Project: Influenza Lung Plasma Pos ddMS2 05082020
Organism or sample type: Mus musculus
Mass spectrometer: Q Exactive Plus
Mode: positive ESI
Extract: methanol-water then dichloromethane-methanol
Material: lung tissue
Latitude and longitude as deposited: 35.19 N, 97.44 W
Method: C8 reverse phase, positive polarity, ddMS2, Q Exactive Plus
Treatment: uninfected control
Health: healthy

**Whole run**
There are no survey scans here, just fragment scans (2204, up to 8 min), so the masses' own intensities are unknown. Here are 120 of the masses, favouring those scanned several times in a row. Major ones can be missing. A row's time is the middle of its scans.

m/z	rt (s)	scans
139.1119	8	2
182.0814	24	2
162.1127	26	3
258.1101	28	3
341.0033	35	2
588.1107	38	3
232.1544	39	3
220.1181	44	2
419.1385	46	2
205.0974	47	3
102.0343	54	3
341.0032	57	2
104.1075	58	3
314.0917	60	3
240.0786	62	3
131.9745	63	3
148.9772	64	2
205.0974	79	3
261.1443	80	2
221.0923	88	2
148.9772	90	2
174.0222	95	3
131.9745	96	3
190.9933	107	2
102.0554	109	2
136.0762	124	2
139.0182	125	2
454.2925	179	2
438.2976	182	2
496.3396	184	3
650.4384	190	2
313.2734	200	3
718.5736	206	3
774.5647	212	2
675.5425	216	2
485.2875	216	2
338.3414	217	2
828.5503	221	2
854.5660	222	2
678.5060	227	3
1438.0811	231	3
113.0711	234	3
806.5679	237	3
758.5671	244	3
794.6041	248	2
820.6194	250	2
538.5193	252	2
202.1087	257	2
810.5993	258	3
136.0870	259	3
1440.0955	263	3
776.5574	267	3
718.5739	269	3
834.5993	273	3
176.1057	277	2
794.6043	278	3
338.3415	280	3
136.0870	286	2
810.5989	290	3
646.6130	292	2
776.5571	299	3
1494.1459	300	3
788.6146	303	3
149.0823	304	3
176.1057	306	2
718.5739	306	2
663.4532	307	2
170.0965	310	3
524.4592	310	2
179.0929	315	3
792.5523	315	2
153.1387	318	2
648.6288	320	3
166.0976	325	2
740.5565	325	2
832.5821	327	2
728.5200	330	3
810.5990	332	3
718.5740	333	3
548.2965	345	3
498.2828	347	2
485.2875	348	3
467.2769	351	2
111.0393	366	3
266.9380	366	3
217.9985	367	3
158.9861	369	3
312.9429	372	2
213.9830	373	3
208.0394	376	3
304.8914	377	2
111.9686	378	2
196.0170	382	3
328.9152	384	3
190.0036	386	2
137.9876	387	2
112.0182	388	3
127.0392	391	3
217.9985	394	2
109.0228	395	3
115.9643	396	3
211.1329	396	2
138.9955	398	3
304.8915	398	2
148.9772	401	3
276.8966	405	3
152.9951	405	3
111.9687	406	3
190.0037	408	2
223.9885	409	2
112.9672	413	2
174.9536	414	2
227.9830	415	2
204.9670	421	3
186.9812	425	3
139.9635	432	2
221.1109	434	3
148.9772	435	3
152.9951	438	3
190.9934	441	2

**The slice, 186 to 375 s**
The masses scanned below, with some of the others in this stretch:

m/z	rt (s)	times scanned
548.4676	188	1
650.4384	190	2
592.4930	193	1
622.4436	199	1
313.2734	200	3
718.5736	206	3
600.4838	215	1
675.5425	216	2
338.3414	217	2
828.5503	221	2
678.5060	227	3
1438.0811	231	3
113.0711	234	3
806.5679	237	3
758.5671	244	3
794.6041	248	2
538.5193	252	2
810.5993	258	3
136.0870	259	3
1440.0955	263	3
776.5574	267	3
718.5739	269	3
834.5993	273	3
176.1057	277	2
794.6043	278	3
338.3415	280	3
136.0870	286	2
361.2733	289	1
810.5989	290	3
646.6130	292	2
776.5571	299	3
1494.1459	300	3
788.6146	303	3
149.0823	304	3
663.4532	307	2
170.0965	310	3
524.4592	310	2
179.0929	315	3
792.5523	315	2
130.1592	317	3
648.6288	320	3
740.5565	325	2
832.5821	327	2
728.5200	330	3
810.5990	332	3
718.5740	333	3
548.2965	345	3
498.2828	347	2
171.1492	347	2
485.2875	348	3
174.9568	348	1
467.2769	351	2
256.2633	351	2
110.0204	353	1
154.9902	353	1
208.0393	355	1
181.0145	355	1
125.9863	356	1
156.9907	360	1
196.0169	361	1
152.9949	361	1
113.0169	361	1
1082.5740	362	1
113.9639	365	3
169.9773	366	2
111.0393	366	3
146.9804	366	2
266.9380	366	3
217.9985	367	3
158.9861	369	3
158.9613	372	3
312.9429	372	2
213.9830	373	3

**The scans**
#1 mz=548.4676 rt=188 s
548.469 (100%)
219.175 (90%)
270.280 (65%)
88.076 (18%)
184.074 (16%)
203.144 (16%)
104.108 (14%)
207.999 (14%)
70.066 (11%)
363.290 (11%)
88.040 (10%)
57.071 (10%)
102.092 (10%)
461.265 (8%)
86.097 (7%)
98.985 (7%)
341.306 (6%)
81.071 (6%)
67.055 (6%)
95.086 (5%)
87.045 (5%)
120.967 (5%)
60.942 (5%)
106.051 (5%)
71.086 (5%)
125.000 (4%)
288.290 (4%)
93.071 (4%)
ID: Best ion formula, uncertain: C34H62NO4+. (p = 0.58).
Annotated peaks: 57.071: C4H9+ | 67.055: C5H7+ | 70.066: C4H8N+ | 71.086: C5H11+ | 81.071: C6H9+ | 86.097: C5H12N+ | 87.045: C4H7O2+ | 88.040: C3H6NO2+ | 88.076: C4H10NO+ | 93.071: C7H9+ | 95.086: C7H11+ | 102.092: C5H12NO+ | 104.108: C5H14NO+ | 106.051: C3H8NO3+ | 203.144: C14H19O+ | 219.175: C15H23O+ | 270.280: C17H36NO+ | 341.306: C21H41O3+ | 548.469: C34H62NO4+ precursor

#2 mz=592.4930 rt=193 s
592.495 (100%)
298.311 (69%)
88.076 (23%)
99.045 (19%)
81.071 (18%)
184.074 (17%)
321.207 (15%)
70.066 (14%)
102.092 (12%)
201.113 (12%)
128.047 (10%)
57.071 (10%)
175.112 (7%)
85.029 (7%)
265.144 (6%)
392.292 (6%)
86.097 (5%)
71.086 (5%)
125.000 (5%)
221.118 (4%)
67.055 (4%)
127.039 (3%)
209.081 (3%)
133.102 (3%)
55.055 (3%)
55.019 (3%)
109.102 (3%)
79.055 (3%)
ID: C36H66NO5+ fits the precursor's mass; [M+H]+ of C36H65NO5. Structure not assigned.
Annotated peaks: 55.019: C3H3O+ | 55.055: C4H7+ | 57.071: C4H9+ | 67.055: C5H7+ | 70.066: C4H8N+ | 71.086: C5H11+ | 79.055: C6H7+ | 81.071: C6H9+ | 85.029: C4H5O2+ | 86.097: C5H12N+ | 88.076: C4H10NO+ | 99.045: C5H7O2+ | 102.092: C5H12NO+ | 109.102: C8H13+ | 127.039: C6H7O3+ | 133.102: C10H13+ | 175.112: C12H15O+ | 201.113: C10H17O4+ | 209.081: C11H13O4+ | 221.118: C13H17O3+ | 265.144: C15H21O4+ | 298.311: C19H40NO+ | 321.207: C19H29O4+ | 592.495: C36H66NO5+ precursor

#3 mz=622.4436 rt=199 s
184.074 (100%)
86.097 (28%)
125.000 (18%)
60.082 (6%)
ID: Fragments are those of a phosphatidylcholine. Mass fits PC 24:0, C32H64NO8P, as [M+H]+.
Annotated peaks: 60.082: C3H10N+ | 86.097: C5H12N+ | 125.000: C2H6O4P+ | 184.074: C5H15NO4P+

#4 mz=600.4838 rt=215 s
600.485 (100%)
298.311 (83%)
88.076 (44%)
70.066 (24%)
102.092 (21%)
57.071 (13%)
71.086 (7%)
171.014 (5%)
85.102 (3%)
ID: Ion C34H66NO7+; neutral C34H65NO7, RDBE 3; structure open.
Annotated peaks: 57.071: C4H9+ | 70.066: C4H8N+ | 71.086: C5H11+ | 85.102: C6H13+ | 88.076: C4H10NO+ | 102.092: C5H12NO+ | 298.311: C19H40NO+ | 600.485: C34H66NO7+ precursor

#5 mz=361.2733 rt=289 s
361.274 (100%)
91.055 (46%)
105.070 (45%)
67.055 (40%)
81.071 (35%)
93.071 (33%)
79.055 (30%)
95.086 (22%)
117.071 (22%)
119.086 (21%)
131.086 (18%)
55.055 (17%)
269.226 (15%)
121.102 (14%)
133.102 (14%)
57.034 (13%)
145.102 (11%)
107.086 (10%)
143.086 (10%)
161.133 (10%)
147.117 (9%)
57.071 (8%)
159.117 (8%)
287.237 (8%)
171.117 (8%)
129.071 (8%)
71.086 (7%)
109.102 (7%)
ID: Ion formula C23H37O3+; adduct and structure open. (p = 1.00).
Annotated peaks: 55.055: C4H7+ | 57.034: C3H5O+ | 57.071: C4H9+ | 67.055: C5H7+ | 71.086: C5H11+ | 79.055: C6H7+ | 81.071: C6H9+ | 91.055: C7H7+ | 93.071: C7H9+ | 95.086: C7H11+ | 105.070: C8H9+ | 107.086: C8H11+ | 109.102: C8H13+ | 117.071: C9H9+ | 119.086: C9H11+ | 121.102: C9H13+ | 129.071: C10H9+ | 131.086: C10H11+ | 133.102: C10H13+ | 143.086: C11H11+ | 145.102: C11H13+ | 147.117: C11H15+ | 159.117: C12H15+ | 161.133: C12H17+ | 171.117: C13H15+ | 361.274: C23H37O3+ precursor

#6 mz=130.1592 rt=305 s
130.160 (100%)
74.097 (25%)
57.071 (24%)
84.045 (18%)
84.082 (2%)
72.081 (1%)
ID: Ion formula C8H20N+; adduct and structure open. (p = 1.00). Likely class: Organonitrogen compounds.
Annotated peaks: 57.071: C4H9+ | 72.081: C4H10N+ | 74.097: C4H12N+ | 130.160: C8H20N+ precursor

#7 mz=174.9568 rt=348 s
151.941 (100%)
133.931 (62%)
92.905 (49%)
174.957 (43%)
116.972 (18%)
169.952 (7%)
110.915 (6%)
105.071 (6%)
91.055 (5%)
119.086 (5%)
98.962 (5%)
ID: Likely inorganic or metal-containing ion. (p = 0.80)

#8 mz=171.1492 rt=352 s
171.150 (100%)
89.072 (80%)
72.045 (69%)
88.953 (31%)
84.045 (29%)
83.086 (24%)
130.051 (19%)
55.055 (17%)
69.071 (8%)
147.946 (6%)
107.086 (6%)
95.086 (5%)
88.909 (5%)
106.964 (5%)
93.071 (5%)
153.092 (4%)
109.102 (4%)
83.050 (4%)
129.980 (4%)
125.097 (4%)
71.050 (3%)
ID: Tentatively 3-Cyclohexyl-1,1-dimethylurea, CN(C)C(=O)NC1CCCCC1 (C9H18N2O, [M+H]+). (p = 0.54).
Possible structures for C9H18N2O [M+H]+ (probability): 3-Cyclohexyl-1,1-dimethylurea, CN(C)C(=O)NC1CCCCC1, p=0.54 | none of these, p=0.46
Annotated peaks: 55.055: C4H7+ | 69.071: C5H9+ | 71.050: C4H7O+ | 72.045: C3H6NO+ | 83.050: C5H7O+ | 83.086: C6H11+ | 84.045: C4H6NO+ | 89.072: C3H9N2O+ | 93.071: C7H9+ | 95.086: C7H11+ | 107.086: C8H11+ | 109.102: C8H13+ | 125.097: C8H13O+ | 171.150: C9H19N2O+ precursor

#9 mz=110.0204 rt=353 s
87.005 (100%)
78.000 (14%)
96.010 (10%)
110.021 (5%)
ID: Likely inorganic or metal-containing ion. A better scan would help confirm this. (p = 0.90)

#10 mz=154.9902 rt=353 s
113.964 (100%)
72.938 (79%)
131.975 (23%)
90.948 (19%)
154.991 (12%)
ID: Likely inorganic or metal-containing ion. (p = 0.80)

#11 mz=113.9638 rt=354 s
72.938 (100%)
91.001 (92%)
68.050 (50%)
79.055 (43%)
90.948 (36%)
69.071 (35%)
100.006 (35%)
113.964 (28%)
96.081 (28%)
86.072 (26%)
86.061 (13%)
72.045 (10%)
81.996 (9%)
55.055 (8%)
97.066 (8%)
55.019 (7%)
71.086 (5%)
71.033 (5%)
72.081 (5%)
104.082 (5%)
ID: Probably not a sample metabolite as such: iron adduct ion, FeC2H4NO+. A better scan would help confirm this. (p = 0.95)

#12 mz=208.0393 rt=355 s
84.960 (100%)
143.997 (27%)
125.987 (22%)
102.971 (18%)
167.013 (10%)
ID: Probably not a sample metabolite as such: calcium adduct ion, CaC7H10N3O2+. (p = 0.80)

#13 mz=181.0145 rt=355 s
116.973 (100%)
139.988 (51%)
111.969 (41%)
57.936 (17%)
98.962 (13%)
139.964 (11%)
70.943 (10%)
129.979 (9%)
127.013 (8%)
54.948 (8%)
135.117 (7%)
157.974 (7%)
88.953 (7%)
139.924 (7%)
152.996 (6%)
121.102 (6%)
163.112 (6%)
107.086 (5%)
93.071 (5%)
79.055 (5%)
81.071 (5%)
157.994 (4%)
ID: Likely inorganic or metal-containing ion. (p = 0.80)

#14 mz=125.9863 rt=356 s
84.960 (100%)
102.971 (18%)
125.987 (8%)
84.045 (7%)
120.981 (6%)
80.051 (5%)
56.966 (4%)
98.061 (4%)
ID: Probably not a sample metabolite as such: calcium adduct ion, CaC3H4NO2+. (p = 0.65)

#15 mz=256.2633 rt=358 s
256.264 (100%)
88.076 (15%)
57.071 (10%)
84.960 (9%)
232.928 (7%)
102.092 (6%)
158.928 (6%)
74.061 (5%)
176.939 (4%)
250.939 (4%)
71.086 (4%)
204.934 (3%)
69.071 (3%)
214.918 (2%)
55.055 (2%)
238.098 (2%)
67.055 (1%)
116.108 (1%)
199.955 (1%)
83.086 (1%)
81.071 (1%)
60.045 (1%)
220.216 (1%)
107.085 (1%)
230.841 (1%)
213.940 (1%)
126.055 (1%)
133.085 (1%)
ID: Tentatively Palmitamide, CCCCCCCCCCCCCCCC(N)=O or a related isomer (C16H33NO, [M+H]+). (p = 0.66).
Annotated peaks: 55.055: C4H7+ | 57.071: C4H9+ | 60.045: C2H6NO+ | 67.055: C5H7+ | 69.071: C5H9+ | 71.086: C5H11+ | 74.061: C3H8NO+ | 81.071: C6H9+ | 83.086: C6H11+ | 88.076: C4H10NO+ | 102.092: C5H12NO+ | 107.085: C8H11+ | 116.108: C6H14NO+ | 256.264: C16H34NO+ precursor

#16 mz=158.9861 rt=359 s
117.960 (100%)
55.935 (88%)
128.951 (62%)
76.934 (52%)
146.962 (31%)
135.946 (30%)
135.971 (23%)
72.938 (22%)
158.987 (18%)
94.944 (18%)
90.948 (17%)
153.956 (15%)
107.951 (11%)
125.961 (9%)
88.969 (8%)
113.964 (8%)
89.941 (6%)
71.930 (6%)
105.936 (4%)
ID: Likely inorganic or metal-containing ion. (p = 0.80)

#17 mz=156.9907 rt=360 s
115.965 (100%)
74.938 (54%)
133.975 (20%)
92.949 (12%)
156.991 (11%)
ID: Likely inorganic or metal-containing ion. (p = 0.80)

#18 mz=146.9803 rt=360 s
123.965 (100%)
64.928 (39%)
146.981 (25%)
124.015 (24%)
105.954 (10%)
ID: Likely inorganic or metal-containing ion. A better scan would help confirm this. (p = 0.71)

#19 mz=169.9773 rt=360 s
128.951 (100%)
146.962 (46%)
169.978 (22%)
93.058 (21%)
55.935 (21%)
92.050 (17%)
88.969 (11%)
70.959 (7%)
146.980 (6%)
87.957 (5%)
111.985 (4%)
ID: Likely inorganic or metal-containing ion. (p = 0.80)

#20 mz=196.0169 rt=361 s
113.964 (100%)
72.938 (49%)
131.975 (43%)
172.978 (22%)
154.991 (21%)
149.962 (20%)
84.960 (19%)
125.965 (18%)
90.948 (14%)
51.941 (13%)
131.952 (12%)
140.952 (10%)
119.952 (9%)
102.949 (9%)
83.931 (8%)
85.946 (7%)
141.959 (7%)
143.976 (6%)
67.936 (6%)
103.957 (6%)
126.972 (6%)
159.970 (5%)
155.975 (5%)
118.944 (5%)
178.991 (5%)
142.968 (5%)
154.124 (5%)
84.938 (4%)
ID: Likely inorganic or metal-containing ion. (p = 0.80)

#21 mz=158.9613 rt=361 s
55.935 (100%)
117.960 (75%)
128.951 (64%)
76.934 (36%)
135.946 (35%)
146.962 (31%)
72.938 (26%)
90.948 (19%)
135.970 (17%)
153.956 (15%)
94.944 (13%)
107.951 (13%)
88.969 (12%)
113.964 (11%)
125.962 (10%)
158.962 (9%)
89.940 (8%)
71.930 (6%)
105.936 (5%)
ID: Likely salt cluster ion. (p = 0.80)

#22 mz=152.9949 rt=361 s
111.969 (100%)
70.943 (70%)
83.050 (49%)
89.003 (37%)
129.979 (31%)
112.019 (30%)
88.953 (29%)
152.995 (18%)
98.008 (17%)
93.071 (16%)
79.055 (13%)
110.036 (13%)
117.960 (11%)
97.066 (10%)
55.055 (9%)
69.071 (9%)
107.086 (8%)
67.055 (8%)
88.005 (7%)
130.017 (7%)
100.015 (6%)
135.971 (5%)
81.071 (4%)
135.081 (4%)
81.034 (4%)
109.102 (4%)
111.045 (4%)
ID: Likely inorganic or metal-containing ion. A better scan would help confirm this. (p = 0.78)

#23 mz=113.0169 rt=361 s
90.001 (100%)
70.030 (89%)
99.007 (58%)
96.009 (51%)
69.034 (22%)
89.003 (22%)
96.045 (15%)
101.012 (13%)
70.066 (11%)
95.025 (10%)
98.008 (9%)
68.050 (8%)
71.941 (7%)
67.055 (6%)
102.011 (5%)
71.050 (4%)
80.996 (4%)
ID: Unknown.

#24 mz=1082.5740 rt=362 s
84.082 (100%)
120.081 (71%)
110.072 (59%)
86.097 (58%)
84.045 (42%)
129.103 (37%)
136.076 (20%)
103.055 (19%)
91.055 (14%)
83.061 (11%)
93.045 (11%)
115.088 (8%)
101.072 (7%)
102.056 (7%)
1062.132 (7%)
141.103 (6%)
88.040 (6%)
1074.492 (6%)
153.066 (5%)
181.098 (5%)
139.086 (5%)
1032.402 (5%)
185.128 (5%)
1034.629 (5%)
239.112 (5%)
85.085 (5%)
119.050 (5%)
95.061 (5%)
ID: Low-mass fragments fit 141.103 C7H13N2O+, 120.081 C8H10N+, 115.088 C5H11N2O+, 110.072 C5H8N3+, 103.055 C8H7+, 102.056 C4H8NO2+, 101.072 C4H9N2O+, 93.045 C5H5N2+, 91.055 C7H7+, 88.040 C3H6NO2+, 86.097 C5H12N+, 84.082 C5H10N+, 84.045 C4H6NO+, 83.061 C4H7N2+.

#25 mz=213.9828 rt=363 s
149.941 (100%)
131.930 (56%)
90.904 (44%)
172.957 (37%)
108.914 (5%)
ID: Likely inorganic or metal-containing ion. (p = 0.80)

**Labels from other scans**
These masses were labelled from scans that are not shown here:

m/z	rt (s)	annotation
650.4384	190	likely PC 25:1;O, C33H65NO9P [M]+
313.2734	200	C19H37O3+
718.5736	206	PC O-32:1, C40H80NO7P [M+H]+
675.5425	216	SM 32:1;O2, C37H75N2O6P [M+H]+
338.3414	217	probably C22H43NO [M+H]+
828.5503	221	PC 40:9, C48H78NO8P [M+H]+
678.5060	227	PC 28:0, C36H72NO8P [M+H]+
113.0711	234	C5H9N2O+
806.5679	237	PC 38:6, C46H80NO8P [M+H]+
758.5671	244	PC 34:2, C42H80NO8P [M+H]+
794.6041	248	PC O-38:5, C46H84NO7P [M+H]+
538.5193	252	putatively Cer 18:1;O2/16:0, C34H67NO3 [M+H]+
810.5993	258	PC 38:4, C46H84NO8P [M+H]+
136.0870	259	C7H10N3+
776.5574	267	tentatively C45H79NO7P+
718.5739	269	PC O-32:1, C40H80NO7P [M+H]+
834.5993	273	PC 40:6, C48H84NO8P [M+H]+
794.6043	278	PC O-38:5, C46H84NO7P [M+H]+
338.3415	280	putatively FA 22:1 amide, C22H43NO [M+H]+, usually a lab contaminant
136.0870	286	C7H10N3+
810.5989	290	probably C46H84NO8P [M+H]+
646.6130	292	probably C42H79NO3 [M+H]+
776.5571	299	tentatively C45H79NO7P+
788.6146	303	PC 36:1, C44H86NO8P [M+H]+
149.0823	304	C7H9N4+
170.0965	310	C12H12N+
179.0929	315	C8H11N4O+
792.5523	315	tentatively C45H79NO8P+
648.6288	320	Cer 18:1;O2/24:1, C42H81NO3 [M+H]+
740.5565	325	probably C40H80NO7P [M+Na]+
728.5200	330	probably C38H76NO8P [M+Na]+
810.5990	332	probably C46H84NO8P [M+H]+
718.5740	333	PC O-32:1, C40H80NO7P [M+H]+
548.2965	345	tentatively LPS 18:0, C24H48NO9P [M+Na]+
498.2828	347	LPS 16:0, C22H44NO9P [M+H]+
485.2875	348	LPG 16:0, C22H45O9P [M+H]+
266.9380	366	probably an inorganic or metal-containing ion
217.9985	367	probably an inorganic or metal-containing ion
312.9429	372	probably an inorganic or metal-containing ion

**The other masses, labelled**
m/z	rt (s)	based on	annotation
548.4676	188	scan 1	tentatively C34H62NO4+
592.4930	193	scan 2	probably C36H65NO5 [M+H]+
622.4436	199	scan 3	PC 24:0, C32H64NO8P [M+H]+
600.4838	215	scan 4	C34H66NO7+
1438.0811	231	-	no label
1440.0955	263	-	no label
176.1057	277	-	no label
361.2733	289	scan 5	C23H37O3+
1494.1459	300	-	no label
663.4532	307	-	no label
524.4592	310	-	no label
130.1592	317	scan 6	C8H20N+
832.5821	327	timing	probably [M+Na]+ of the molecule that gives 810.5990 (C46H84NO8P)
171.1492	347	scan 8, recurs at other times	tentatively 3-Cyclohexyl-1,1-dimethylurea, C9H18N2O [M+H]+ (perhaps background, or a peak's tail)
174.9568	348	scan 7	probably an inorganic or metal-containing ion
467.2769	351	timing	probably [M+H-H2O]+ of the molecule that gives 485.2875 (LPG 16:0)
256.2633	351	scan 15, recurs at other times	tentatively Palmitamide or an isomer, C16H33NO [M+H]+, usually a lab contaminant (perhaps background, or a peak's tail)
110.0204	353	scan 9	probably an inorganic or metal-containing ion
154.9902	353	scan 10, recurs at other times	probably an inorganic or metal-containing ion (perhaps background, or a peak's tail)
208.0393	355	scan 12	probably a calcium adduct ion
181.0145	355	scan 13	probably an inorganic or metal-containing ion
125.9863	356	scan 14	probably a calcium adduct ion
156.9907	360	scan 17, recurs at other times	probably an inorganic or metal-containing ion (perhaps background, or a peak's tail)
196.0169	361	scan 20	probably an inorganic or metal-containing ion
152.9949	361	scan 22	probably an inorganic or metal-containing ion
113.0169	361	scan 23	no label
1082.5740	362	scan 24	no label
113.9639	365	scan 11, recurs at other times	probably an iron adduct ion (perhaps background, or a peak's tail)
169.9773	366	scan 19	probably an inorganic or metal-containing ion
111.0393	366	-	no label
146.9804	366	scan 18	probably an inorganic or metal-containing ion
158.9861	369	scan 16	probably an inorganic or metal-containing ion
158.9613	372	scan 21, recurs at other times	probably a salt cluster ion (perhaps background, or a peak's tail)
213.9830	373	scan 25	probably an inorganic or metal-containing ion

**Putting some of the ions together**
- At 332 s, 2 masses probably come from one molecule, C46H84NO8P: 810.5990 [M+H]+ and 832.5821 [M+Na]+.
- At 348 s, 2 masses probably come from one molecule, LPG 16:0 (C22H45O9P): 485.2875 [M+H]+ and 467.2769 [M+H-H2O]+.